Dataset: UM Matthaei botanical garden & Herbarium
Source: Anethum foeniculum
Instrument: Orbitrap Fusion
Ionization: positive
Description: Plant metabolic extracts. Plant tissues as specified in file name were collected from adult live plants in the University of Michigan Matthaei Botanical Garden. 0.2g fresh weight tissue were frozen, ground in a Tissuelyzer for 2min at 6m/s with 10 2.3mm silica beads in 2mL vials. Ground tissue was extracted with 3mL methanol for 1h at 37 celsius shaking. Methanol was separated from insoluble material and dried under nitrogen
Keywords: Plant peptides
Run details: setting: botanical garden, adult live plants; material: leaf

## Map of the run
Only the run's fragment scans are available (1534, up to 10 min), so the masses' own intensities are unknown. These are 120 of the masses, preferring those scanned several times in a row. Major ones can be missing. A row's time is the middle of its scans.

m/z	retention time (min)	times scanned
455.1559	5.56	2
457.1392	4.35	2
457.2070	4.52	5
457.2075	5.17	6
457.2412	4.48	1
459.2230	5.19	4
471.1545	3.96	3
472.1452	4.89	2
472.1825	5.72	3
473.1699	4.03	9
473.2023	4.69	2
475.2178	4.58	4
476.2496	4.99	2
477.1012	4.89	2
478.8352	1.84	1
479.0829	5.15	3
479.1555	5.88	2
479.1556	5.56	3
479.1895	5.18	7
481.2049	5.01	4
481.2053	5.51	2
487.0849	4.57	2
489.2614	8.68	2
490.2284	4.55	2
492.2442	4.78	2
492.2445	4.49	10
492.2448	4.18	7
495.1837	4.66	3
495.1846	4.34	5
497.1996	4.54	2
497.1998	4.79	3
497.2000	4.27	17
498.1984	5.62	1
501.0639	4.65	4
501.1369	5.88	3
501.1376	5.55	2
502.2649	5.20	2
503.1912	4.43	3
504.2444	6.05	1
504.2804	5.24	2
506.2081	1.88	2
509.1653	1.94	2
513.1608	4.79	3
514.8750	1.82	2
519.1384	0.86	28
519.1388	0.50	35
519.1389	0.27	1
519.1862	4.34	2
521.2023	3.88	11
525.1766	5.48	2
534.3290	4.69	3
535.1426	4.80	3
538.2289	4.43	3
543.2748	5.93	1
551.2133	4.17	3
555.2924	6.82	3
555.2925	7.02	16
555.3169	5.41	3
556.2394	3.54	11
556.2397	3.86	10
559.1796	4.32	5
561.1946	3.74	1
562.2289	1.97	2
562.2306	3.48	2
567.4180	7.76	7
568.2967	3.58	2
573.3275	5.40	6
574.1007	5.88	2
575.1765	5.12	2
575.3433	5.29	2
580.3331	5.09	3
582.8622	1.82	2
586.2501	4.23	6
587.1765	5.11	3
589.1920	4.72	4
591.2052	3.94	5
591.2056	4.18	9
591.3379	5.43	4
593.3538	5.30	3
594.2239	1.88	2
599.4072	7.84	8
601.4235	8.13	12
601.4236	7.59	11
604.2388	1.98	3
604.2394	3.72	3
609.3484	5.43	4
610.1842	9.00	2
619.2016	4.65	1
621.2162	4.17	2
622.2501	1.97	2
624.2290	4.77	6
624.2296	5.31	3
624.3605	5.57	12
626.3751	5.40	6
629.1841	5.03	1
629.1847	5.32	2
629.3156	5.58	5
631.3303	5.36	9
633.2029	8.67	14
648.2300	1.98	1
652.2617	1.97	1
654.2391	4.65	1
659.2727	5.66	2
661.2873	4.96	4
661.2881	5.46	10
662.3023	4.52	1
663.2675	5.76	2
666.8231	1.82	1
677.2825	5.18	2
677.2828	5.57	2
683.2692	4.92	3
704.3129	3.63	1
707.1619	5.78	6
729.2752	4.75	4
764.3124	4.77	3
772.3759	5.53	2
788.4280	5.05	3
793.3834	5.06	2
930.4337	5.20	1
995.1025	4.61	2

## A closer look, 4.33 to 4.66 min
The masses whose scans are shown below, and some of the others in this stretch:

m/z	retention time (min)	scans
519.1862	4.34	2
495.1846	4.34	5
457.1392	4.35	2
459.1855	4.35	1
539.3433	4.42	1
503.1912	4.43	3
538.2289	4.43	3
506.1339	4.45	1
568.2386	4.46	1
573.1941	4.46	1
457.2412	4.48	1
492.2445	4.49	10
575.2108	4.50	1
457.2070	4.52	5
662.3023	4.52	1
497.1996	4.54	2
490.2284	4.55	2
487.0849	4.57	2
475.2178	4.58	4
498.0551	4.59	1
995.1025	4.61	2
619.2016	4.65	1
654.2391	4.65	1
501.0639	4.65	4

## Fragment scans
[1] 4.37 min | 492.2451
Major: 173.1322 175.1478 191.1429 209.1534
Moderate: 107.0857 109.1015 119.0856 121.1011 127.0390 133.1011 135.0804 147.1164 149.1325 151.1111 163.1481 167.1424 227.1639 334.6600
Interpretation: Likely formula C22H34O11 ([M+NH4]+, ion C22H38NO11+). Confidence 0.90.
Peaks: 227.1639 C13H23O3+; 209.1534 C13H21O2+; 191.1429 C13H19O+; 175.1478 C13H19+; 173.1322 C13H17+; 167.1424 C11H19O+; 163.1481 C12H19+; 151.1111 C10H15O+; 149.1325 C11H17+; 147.1164 C11H15+; 135.0804 C9H11O+; 133.1011 C10H13+; 127.0390 C6H7O3+; 121.1011 C9H13+; 119.0856 C9H11+; 109.1015 C8H13+; 107.0857 C8H11+

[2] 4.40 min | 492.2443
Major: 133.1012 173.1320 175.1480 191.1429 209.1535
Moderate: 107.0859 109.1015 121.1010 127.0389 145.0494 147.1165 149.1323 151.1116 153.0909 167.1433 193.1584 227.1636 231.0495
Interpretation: Likely formula C22H34O11 ([M+NH4]+, ion C22H38NO11+). Confidence 0.94.
Peaks: 231.0495 C9H11O7+; 227.1636 C13H23O3+; 209.1535 C13H21O2+; 193.1584 C13H21O+; 191.1429 C13H19O+; 175.1480 C13H19+; 173.1320 C13H17+; 167.1433 C11H19O+; 153.0909 C9H13O2+; 151.1116 C10H15O+; 149.1323 C11H17+; 147.1165 C11H15+; 145.0494 C6H9O4+; 133.1012 C10H13+; 127.0389 C6H7O3+; 121.1010 C9H13+; 109.1015 C8H13+; 107.0859 C8H11+

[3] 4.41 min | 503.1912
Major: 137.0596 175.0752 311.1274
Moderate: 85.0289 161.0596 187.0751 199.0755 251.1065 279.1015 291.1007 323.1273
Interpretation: Ion formula C26H31O10+; adduct and structure open. Confidence 1.00.
Peaks: 323.1273 C20H19O4+; 311.1274 C19H19O4+; 291.1007 C19H15O3+; 279.1015 C18H15O3+; 251.1065 C17H15O2+; 199.0755 C13H11O2+; 187.0751 C12H11O2+; 175.0752 C11H11O2+; 161.0596 C10H9O2+; 137.0596 C8H9O2+; 85.0289 C4H5O2+

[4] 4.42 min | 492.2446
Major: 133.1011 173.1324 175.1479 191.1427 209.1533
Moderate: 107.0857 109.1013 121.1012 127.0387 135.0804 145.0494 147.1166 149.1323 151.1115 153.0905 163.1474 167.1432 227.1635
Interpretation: Likely formula C22H34O11 ([M+NH4]+, ion C22H38NO11+). Confidence 0.95.
Peaks: 227.1635 C13H23O3+; 209.1533 C13H21O2+; 191.1427 C13H19O+; 175.1479 C13H19+; 173.1324 C13H17+; 167.1432 C11H19O+; 163.1474 C12H19+; 153.0905 C9H13O2+; 151.1115 C10H15O+; 149.1323 C11H17+; 147.1166 C11H15+; 145.0494 C6H9O4+; 135.0804 C9H11O+; 133.1011 C10H13+; 127.0387 C6H7O3+; 121.1012 C9H13+; 109.1013 C8H13+; 107.0857 C8H11+

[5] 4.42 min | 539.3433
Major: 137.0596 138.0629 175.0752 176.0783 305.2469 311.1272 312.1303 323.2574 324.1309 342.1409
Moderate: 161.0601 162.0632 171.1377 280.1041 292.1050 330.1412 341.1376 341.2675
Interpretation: Unassigned.

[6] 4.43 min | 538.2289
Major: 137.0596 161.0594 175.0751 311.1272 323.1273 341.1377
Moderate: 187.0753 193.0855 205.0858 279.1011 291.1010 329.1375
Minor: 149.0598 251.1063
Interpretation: [M+NH4]+ of C26H32O11; a weak lead is COc1cc(C2Oc3c(OC)cc(C=CCO)cc3C2COC2OC(CO)C(O)C(O)C2O)ccc1O or something close to it. Confidence 0.51. Class: 2-arylbenzofuran flavonoids.
Peaks: 341.1377 C20H21O5+; 329.1375 C19H21O5+; 311.1272 C19H19O4+; 291.1010 C19H15O3+; 279.1011 C18H15O3+; 251.1063 C17H15O2+; 205.0858 C12H13O3+; 193.0855 C11H13O3+; 187.0753 C12H11O2+; 175.0751 C11H11O2+; 161.0594 C10H9O2+; 149.0598 C9H9O2+; 137.0596 C8H9O2+

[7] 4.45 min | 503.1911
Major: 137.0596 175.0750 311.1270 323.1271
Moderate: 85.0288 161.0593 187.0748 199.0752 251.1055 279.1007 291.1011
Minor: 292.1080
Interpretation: Elutes with scan 6, and the two masses fit one molecule, C26H32O11, as [M+NH4]+ there and [M+H-H2O]+ here. So this ion is probably C26H31O10+.
Peaks: 323.1271 C20H19O4+; 311.1270 C19H19O4+; 291.1011 C19H15O3+; 279.1007 C18H15O3+; 199.0752 C13H11O2+; 187.0748 C12H11O2+; 175.0750 C11H11O2+; 161.0593 C10H9O2+; 137.0596 C8H9O2+; 85.0288 C4H5O2+

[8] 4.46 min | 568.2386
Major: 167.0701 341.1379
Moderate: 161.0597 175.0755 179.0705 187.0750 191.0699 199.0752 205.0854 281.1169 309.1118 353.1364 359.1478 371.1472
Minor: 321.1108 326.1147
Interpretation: [M+NH4]+ of C27H34O12; a weak lead is Scorzonoside, COc1cc(C2Oc3c(OC)cc(C=CCO)cc3C2CO)cc(OC)c1OC1OC(CO)C(O)C(O)C1O or something close to it. Confidence 0.52. Class: 2-arylbenzofuran flavonoids.
Peaks: 359.1478 C20H23O6+; 341.1379 C20H21O5+; 309.1118 C19H17O4+; 281.1169 C18H17O3+; 205.0854 C12H13O3+; 199.0752 C13H11O2+; 191.0699 C11H11O3+; 187.0750 C12H11O2+; 179.0705 C10H11O3+; 175.0755 C11H11O2+; 167.0701 C9H11O3+; 161.0597 C10H9O2+
Chance of each structure for C27H34O12 [M+NH4]+: Scorzonoside, COc1cc(C2Oc3c(OC)cc(C=CCO)cc3C2CO)cc(OC)c1OC1OC(CO)C(O)C(O)C1O (13%); COc1cc(C2Oc3c(OC)cc(C=CCO)cc3C2COC2OC(CO)C(O)C(O)C2O)cc(OC)c1O (4%); something else (83%)

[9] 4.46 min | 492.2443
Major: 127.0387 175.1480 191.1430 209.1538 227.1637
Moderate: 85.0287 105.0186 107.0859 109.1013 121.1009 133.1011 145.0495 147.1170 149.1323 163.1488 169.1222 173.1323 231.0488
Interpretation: Likely formula C22H34O11 ([M+NH4]+, ion C22H38NO11+). Confidence 0.94.
Peaks: 227.1637 C13H23O3+; 209.1538 C13H21O2+; 191.1430 C13H19O+; 175.1480 C13H19+; 173.1323 C13H17+; 169.1222 C10H17O2+; 163.1488 C12H19+; 149.1323 C11H17+; 147.1170 C11H15+; 145.0495 C6H9O4+; 133.1011 C10H13+; 127.0387 C6H7O3+; 121.1009 C9H13+; 109.1013 C8H13+; 107.0859 C8H11+; 105.0186 C3H5O4+; 85.0287 C4H5O2+

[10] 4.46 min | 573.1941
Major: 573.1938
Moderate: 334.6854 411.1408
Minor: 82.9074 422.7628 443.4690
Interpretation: Comes out with scan 8, and together they fit one molecule, C27H34O12, as [M+NH4]+ there and [M+Na]+ here. So this ion is probably C27H34NaO12+.

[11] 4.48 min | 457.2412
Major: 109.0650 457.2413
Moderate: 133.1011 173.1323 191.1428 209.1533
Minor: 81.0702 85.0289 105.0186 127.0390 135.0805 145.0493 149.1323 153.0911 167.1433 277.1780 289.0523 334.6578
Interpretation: Likely formula C21H38O9 ([M+Na]+, ion C21H38NaO9+). A better scan would help confirm this. Confidence 0.86.
Peaks: 457.2413 precursor; 289.0523 C9H14NaO9+; 277.1780 C15H26NaO3+; 209.1533 C13H21O2+; 191.1428 C13H19O+; 173.1323 C13H17+; 167.1433 C11H19O+; 153.0911 C9H13O2+; 149.1323 C11H17+; 145.0493 C6H9O4+; 135.0805 C9H11O+; 133.1011 C10H13+; 127.0390 C6H7O3+; 109.0650 C7H9O+; 105.0186 C3H5O4+; 85.0289 C4H5O2+; 81.0702 C6H9+

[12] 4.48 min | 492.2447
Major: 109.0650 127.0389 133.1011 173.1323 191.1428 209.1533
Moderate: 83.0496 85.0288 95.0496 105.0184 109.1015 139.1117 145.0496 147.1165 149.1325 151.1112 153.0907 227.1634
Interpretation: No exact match. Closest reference: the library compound, CC(=O)CCC1=C(C)C(OC2OC(CO)C(O)C(O)C2O)C(O)CC1(C)C ([M+NH4]+ 406.2435), shifted by +86.0004 (+C3H2O3). 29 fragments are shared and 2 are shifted. So [M+NH4]+ of C22H34O11. The scaffold is a hypothesis.
Peaks: 227.1634 C13H23O3+; 209.1533 C13H21O2+; 191.1428 C13H19O+; 173.1323 C13H17+; 151.1112 C10H15O+; 149.1325 C11H17+; 147.1165 C11H15+; 145.0496 C6H9O4+; 133.1011 C10H13+; 109.1015 C8H13+; 109.0650 C7H9O+; 95.0496 C6H7O+; 85.0288 C4H5O2+; 83.0496 C5H7O+

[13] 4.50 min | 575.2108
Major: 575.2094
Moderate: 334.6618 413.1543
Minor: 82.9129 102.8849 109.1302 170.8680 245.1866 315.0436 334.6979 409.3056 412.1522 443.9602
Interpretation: Ion formula C27H36NaO12+; adduct and structure open. A better scan would help confirm this.

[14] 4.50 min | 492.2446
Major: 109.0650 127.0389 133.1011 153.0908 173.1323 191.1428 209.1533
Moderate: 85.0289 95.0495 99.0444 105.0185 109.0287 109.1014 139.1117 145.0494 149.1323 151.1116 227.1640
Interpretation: Likely formula C22H34O11 ([M+NH4]+, ion C22H38NO11+). Confidence 0.99.
Peaks: 227.1640 C13H23O3+; 209.1533 C13H21O2+; 191.1428 C13H19O+; 173.1323 C13H17+; 153.0908 C9H13O2+; 151.1116 C10H15O+; 149.1323 C11H17+; 145.0494 C6H9O4+; 139.1117 C9H15O+; 133.1011 C10H13+; 127.0389 C6H7O3+; 109.1014 C8H13+; 109.0650 C7H9O+; 109.0287 C6H5O2+; 105.0185 C3H5O4+; 99.0444 C5H7O2+; 95.0495 C6H7O+; 85.0289 C4H5O2+

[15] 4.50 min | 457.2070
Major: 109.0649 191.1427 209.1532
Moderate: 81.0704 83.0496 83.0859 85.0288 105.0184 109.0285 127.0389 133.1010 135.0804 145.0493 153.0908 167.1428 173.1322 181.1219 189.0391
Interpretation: Elutes with scan 1, and together they fit one molecule, C22H34O11, as [M+NH4]+ there and [M+H-H2O]+ here. The ion is then C22H33O10+.
Peaks: 209.1532 C13H21O2+; 191.1427 C13H19O+; 189.0391 C7H9O6+; 181.1219 C11H17O2+; 173.1322 C13H17+; 167.1428 C11H19O+; 153.0908 C9H13O2+; 145.0493 C6H9O4+; 135.0804 C9H11O+; 133.1010 C10H13+; 127.0389 C6H7O3+; 109.0649 C7H9O+; 109.0285 C6H5O2+; 105.0184 C3H5O4+; 85.0288 C4H5O2+; 83.0859 C6H11+; 83.0496 C5H7O+; 81.0704 C6H9+
Chance of each structure for C22H32O10 [M+H]+: CC1=CC(=O)CC(C)(C)C1C=CC(C)OC1OC(COC(=O)CC(=O)O)C(O)C(O)C1O (in silico) (8%); CC(=O)C=CC1=C(C)CC(OC2OC(COC(=O)CC(=O)O)C(O)C(O)C2O)CC1(C)C (in silico) (4%); something else (88%)

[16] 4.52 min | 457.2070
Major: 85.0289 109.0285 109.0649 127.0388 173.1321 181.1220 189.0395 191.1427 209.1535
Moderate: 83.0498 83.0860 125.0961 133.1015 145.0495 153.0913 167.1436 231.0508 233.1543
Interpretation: Elutes with scan 1, and the two masses fit one molecule, C22H34O11, as [M+NH4]+ there and [M+H-H2O]+ here. So this ion is probably C22H33O10+.
Peaks: 233.1543 C15H21O2+; 231.0508 C9H11O7+; 209.1535 C13H21O2+; 191.1427 C13H19O+; 189.0395 C7H9O6+; 181.1220 C11H17O2+; 173.1321 C13H17+; 167.1436 C11H19O+; 153.0913 C9H13O2+; 145.0495 C6H9O4+; 133.1015 C10H13+; 127.0388 C6H7O3+; 125.0961 C8H13O+; 109.0649 C7H9O+; 109.0285 C6H5O2+; 85.0289 C4H5O2+; 83.0860 C6H11+; 83.0498 C5H7O+
Chance of each structure for C22H32O10 [M+H]+: CC1=CC(=O)CC(C)(C)C1C=CC(C)OC1OC(COC(=O)CC(=O)O)C(O)C(O)C1O (in silico) (8%); CC(=O)C=CC1=C(C)CC(OC2OC(COC(=O)CC(=O)O)C(O)C(O)C2O)CC1(C)C (in silico) (4%); something else (88%)

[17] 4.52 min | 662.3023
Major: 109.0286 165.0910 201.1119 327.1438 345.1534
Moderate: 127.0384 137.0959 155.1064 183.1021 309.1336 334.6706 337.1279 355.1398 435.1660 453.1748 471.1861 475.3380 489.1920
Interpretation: Best ion formula, uncertain: C30H48NO15+. Confidence 0.69.
Peaks: 471.1861 C22H31O11+; 453.1748 C22H29O10+; 355.1398 C17H23O8+; 345.1534 C16H25O8+; 337.1279 C17H21O7+; 327.1438 C16H23O7+; 309.1336 C16H21O6+; 201.1119 C10H17O4+; 183.1021 C10H15O3+; 165.0910 C10H13O2+; 155.1064 C9H15O2+; 137.0959 C9H13O+; 127.0384 C6H7O3+; 109.0286 C6H5O2+

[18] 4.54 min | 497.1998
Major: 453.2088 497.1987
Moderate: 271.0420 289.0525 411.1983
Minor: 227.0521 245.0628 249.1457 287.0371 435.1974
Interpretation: Appears at about the same time as scan 1, and together they fit one molecule, C22H34O11, as [M+NH4]+ there and [M+Na]+ here. That would make the ion C22H34NaO11+.
Peaks: 497.1987 precursor; 453.2088 C21H34NaO9+ (loss of CO2); 435.1974 C21H32NaO8+ (loss of CH2O3); 411.1983 C19H32NaO8+ (loss of C3H2O3); 289.0525 C9H14NaO9+; 287.0371 C9H12NaO9+; 271.0420 C9H12NaO8+; 249.1457 C13H22NaO3+; 245.0628 C8H14NaO7+; 227.0521 C8H12NaO6+

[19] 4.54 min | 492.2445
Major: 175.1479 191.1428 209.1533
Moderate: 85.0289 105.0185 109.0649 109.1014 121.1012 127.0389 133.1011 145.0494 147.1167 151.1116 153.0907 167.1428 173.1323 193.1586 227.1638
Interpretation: Likely formula C22H34O11 ([M+NH4]+, ion C22H38NO11+). Confidence 0.96.
Peaks: 227.1638 C13H23O3+; 209.1533 C13H21O2+; 193.1586 C13H21O+; 191.1428 C13H19O+; 175.1479 C13H19+; 173.1323 C13H17+; 167.1428 C11H19O+; 153.0907 C9H13O2+; 151.1116 C10H15O+; 147.1167 C11H15+; 145.0494 C6H9O4+; 133.1011 C10H13+; 127.0389 C6H7O3+; 121.1012 C9H13+; 109.1014 C8H13+; 109.0649 C7H9O+; 105.0185 C3H5O4+; 85.0289 C4H5O2+

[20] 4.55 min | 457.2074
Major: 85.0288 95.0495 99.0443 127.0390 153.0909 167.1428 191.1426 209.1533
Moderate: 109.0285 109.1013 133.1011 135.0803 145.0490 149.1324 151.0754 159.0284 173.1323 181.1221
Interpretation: Comes out with scan 1, and the two masses fit one molecule, C22H34O11, as [M+NH4]+ there and [M+H-H2O]+ here. The ion is then C22H33O10+.
Peaks: 209.1533 C13H21O2+; 191.1426 C13H19O+; 181.1221 C11H17O2+; 173.1323 C13H17+; 167.1428 C11H19O+; 159.0284 C6H7O5+; 153.0909 C9H13O2+; 151.0754 C9H11O2+; 149.1324 C11H17+; 145.0490 C6H9O4+; 135.0803 C9H11O+; 133.1011 C10H13+; 127.0390 C6H7O3+; 109.1013 C8H13+; 109.0285 C6H5O2+; 99.0443 C5H7O2+; 95.0495 C6H7O+; 85.0288 C4H5O2+

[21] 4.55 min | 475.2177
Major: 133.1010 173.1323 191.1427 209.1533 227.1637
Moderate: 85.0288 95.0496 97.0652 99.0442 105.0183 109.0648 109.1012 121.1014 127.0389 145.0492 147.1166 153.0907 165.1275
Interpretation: Likely formula C22H34O11 ([M+H]+, ion C22H35O11+). Confidence 0.85.
Peaks: 227.1637 C13H23O3+; 209.1533 C13H21O2+; 191.1427 C13H19O+; 173.1323 C13H17+; 165.1275 C11H17O+; 153.0907 C9H13O2+; 147.1166 C11H15+; 145.0492 C6H9O4+; 133.1010 C10H13+; 127.0389 C6H7O3+; 121.1014 C9H13+; 109.1012 C8H13+; 109.0648 C7H9O+; 105.0183 C3H5O4+; 99.0442 C5H7O2+; 97.0652 C6H9O+; 95.0496 C6H7O+; 85.0288 C4H5O2+

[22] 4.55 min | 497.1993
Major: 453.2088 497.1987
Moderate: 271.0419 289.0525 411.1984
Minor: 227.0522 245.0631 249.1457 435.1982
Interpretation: Comes out with scan 1, and the two masses fit one molecule, C22H34O11, as [M+NH4]+ there and [M+Na]+ here. The ion is then C22H34NaO11+.
Peaks: 497.1987 precursor; 453.2088 C21H34NaO9+ (loss of CO2); 435.1982 C21H32NaO8+ (loss of CH2O3); 411.1984 C19H32NaO8+ (loss of C3H2O3); 289.0525 C9H14NaO9+; 271.0419 C9H12NaO8+; 249.1457 C13H22NaO3+; 245.0631 C8H14NaO7+; 227.0522 C8H12NaO6+

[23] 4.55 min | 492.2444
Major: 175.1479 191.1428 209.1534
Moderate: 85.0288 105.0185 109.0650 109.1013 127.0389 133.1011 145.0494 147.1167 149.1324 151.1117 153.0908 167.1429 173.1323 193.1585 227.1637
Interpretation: Likely formula C22H34O11 ([M+NH4]+, ion C22H38NO11+). Confidence 0.96.
Peaks: 227.1637 C13H23O3+; 209.1534 C13H21O2+; 193.1585 C13H21O+; 191.1428 C13H19O+; 175.1479 C13H19+; 173.1323 C13H17+; 167.1429 C11H19O+; 153.0908 C9H13O2+; 151.1117 C10H15O+; 149.1324 C11H17+; 147.1167 C11H15+; 145.0494 C6H9O4+; 133.1011 C10H13+; 127.0389 C6H7O3+; 109.1013 C8H13+; 109.0650 C7H9O+; 105.0185 C3H5O4+; 85.0288 C4H5O2+

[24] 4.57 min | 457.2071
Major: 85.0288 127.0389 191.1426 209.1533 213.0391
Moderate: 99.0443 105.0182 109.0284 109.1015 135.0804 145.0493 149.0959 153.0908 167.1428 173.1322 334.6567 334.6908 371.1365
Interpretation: This mass peaks at the same time as that of scan 1, and the two masses fit one molecule, C22H34O11, as [M+NH4]+ there and [M+H-H2O]+ here. That would make the ion C22H33O10+.
Peaks: 213.0391 C9H9O6+; 209.1533 C13H21O2+; 191.1426 C13H19O+; 173.1322 C13H17+; 167.1428 C11H19O+; 153.0908 C9H13O2+; 149.0959 C10H13O+; 145.0493 C6H9O4+; 135.0804 C9H11O+; 127.0389 C6H7O3+; 109.1015 C8H13+; 109.0284 C6H5O2+; 105.0182 C3H5O4+; 99.0443 C5H7O2+; 85.0288 C4H5O2+

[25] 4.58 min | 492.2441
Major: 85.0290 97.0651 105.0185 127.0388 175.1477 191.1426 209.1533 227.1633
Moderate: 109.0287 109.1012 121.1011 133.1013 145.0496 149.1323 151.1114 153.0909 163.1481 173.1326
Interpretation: Likely formula C22H34O11 ([M+NH4]+, ion C22H38NO11+). Confidence 0.95.
Peaks: 227.1633 C13H23O3+; 209.1533 C13H21O2+; 191.1426 C13H19O+; 175.1477 C13H19+; 173.1326 C13H17+; 163.1481 C12H19+; 153.0909 C9H13O2+; 151.1114 C10H15O+; 149.1323 C11H17+; 145.0496 C6H9O4+; 133.1013 C10H13+; 127.0388 C6H7O3+; 121.1011 C9H13+; 109.1012 C8H13+; 109.0287 C6H5O2+; 105.0185 C3H5O4+; 97.0651 C6H9O+; 85.0290 C4H5O2+

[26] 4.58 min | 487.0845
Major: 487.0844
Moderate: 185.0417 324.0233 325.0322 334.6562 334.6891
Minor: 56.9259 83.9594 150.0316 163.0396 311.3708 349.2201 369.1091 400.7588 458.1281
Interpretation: [M+Na]+ of C21H20O12; a weak lead is Hyperoside, O=c1c(OC2OC(CO)C(O)C(O)C2O)c(-c2ccc(O)c(O)c2)oc2cc(O)cc(O)c12 or something close to it. Confidence 0.63. Class: Flavonoids.
Peaks: 487.0844 precursor; 325.0322 C15H10NaO7+; 324.0233 C15H9NaO7+•; 185.0417 C6H10NaO5+; 163.0396 C9H7O3+; 150.0316 C8H6O3+•

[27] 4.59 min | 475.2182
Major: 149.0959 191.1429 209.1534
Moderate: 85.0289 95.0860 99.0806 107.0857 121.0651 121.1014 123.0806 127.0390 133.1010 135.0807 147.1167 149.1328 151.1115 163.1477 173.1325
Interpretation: Ion formula C22H35O11+; adduct and structure open. Confidence 1.00.
Peaks: 209.1534 C13H21O2+; 191.1429 C13H19O+; 173.1325 C13H17+; 163.1477 C12H19+; 151.1115 C10H15O+; 149.1328 C11H17+; 149.0959 C10H13O+; 147.1167 C11H15+; 135.0807 C9H11O+; 133.1010 C10H13+; 127.0390 C6H7O3+; 123.0806 C8H11O+; 121.1014 C9H13+; 121.0651 C8H9O+; 107.0857 C8H11+; 99.0806 C6H11O+; 95.0860 C7H11+; 85.0289 C4H5O2+

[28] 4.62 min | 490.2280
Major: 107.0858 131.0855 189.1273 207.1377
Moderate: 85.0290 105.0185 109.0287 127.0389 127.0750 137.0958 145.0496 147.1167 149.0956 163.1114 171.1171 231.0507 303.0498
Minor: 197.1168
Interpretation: Likely formula C22H32O11 ([M+NH4]+, ion C22H36NO11+). Confidence 0.96.
Peaks: 231.0507 C9H11O7+; 207.1377 C13H19O2+; 197.1168 C11H17O3+; 189.1273 C13H17O+; 171.1171 C13H15+; 163.1114 C11H15O+; 149.0956 C10H13O+; 147.1167 C11H15+; 145.0496 C6H9O4+; 137.0958 C9H13O+; 131.0855 C10H11+; 127.0750 C7H11O2+; 127.0389 C6H7O3+; 109.0287 C6H5O2+; 107.0858 C8H11+; 105.0185 C3H5O4+; 85.0290 C4H5O2+

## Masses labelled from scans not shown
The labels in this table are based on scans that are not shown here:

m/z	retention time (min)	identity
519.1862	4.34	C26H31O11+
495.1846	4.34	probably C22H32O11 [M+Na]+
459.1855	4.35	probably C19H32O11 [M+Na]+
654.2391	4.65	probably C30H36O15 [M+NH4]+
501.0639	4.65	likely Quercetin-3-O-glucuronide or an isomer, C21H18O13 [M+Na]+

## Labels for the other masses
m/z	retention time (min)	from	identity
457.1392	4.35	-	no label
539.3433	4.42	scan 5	no label
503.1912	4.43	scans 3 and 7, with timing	probably [M+H-H2O]+ of the molecule that gives 538.2289 (C26H32O11)
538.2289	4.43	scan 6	tentatively COc1cc(C2Oc3c(OC)cc(C=CCO)cc3C2COC2OC(CO)C(O)C(O)C2O)ccc1O or an isomer, C26H32O11 [M+NH4]+
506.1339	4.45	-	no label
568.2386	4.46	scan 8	tentatively Scorzonoside or an isomer, C27H34O12 [M+NH4]+
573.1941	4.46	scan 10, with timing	probably [M+Na]+ of the molecule that gives 568.2386 (tentatively Scorzonoside or an isomer)
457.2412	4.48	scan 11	probably C21H38O9 [M+Na]+
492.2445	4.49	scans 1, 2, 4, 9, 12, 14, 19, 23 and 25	probably C22H34O11 [M+NH4]+
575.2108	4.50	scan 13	probably C27H36NaO12+
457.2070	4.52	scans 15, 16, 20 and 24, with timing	probably [M+H-H2O]+ of the molecule that gives 492.2445 (C22H34O11)
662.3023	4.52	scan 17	tentatively C30H48NO15+
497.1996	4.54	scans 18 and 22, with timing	probably [M+Na]+ of the molecule that gives 475.2178 (C22H34O11)
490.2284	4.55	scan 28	probably C22H32O11 [M+NH4]+
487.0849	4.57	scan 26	tentatively Hyperoside or an isomer, C21H20O12 [M+Na]+
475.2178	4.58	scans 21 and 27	probably C22H34O11 [M+H]+
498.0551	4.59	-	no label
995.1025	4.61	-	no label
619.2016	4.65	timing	probably [M+H-H2O]+ of the molecule that gives 654.2391 (C30H36O15)

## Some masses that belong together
- At 4.43 min, 2 masses probably come from one molecule, tentatively COc1cc(C2Oc3c(OC)cc(C=CCO)cc3C2COC2OC(CO)C(O)C(O)C2O)ccc1O or an isomer (C26H32O11): 538.2289 [M+NH4]+ and 503.1912 [M+H-H2O]+.
- At 4.46 min, 2 masses probably come from one molecule, tentatively Scorzonoside or an isomer (C27H34O12): 568.2386 [M+NH4]+ and 573.1941 [M+Na]+.
- At 4.49 min, 2 masses probably come from one molecule, C22H34O11: 492.2445 [M+NH4]+ and 457.2070 [M+H-H2O]+.
- At 4.58 min, 2 masses probably come from one molecule, C22H34O11: 475.2178 [M+H]+ and 497.1996 [M+Na]+.
- At 4.65 min, 2 masses probably come from one molecule, C30H36O15: 654.2391 [M+NH4]+ and 619.2016 [M+H-H2O]+.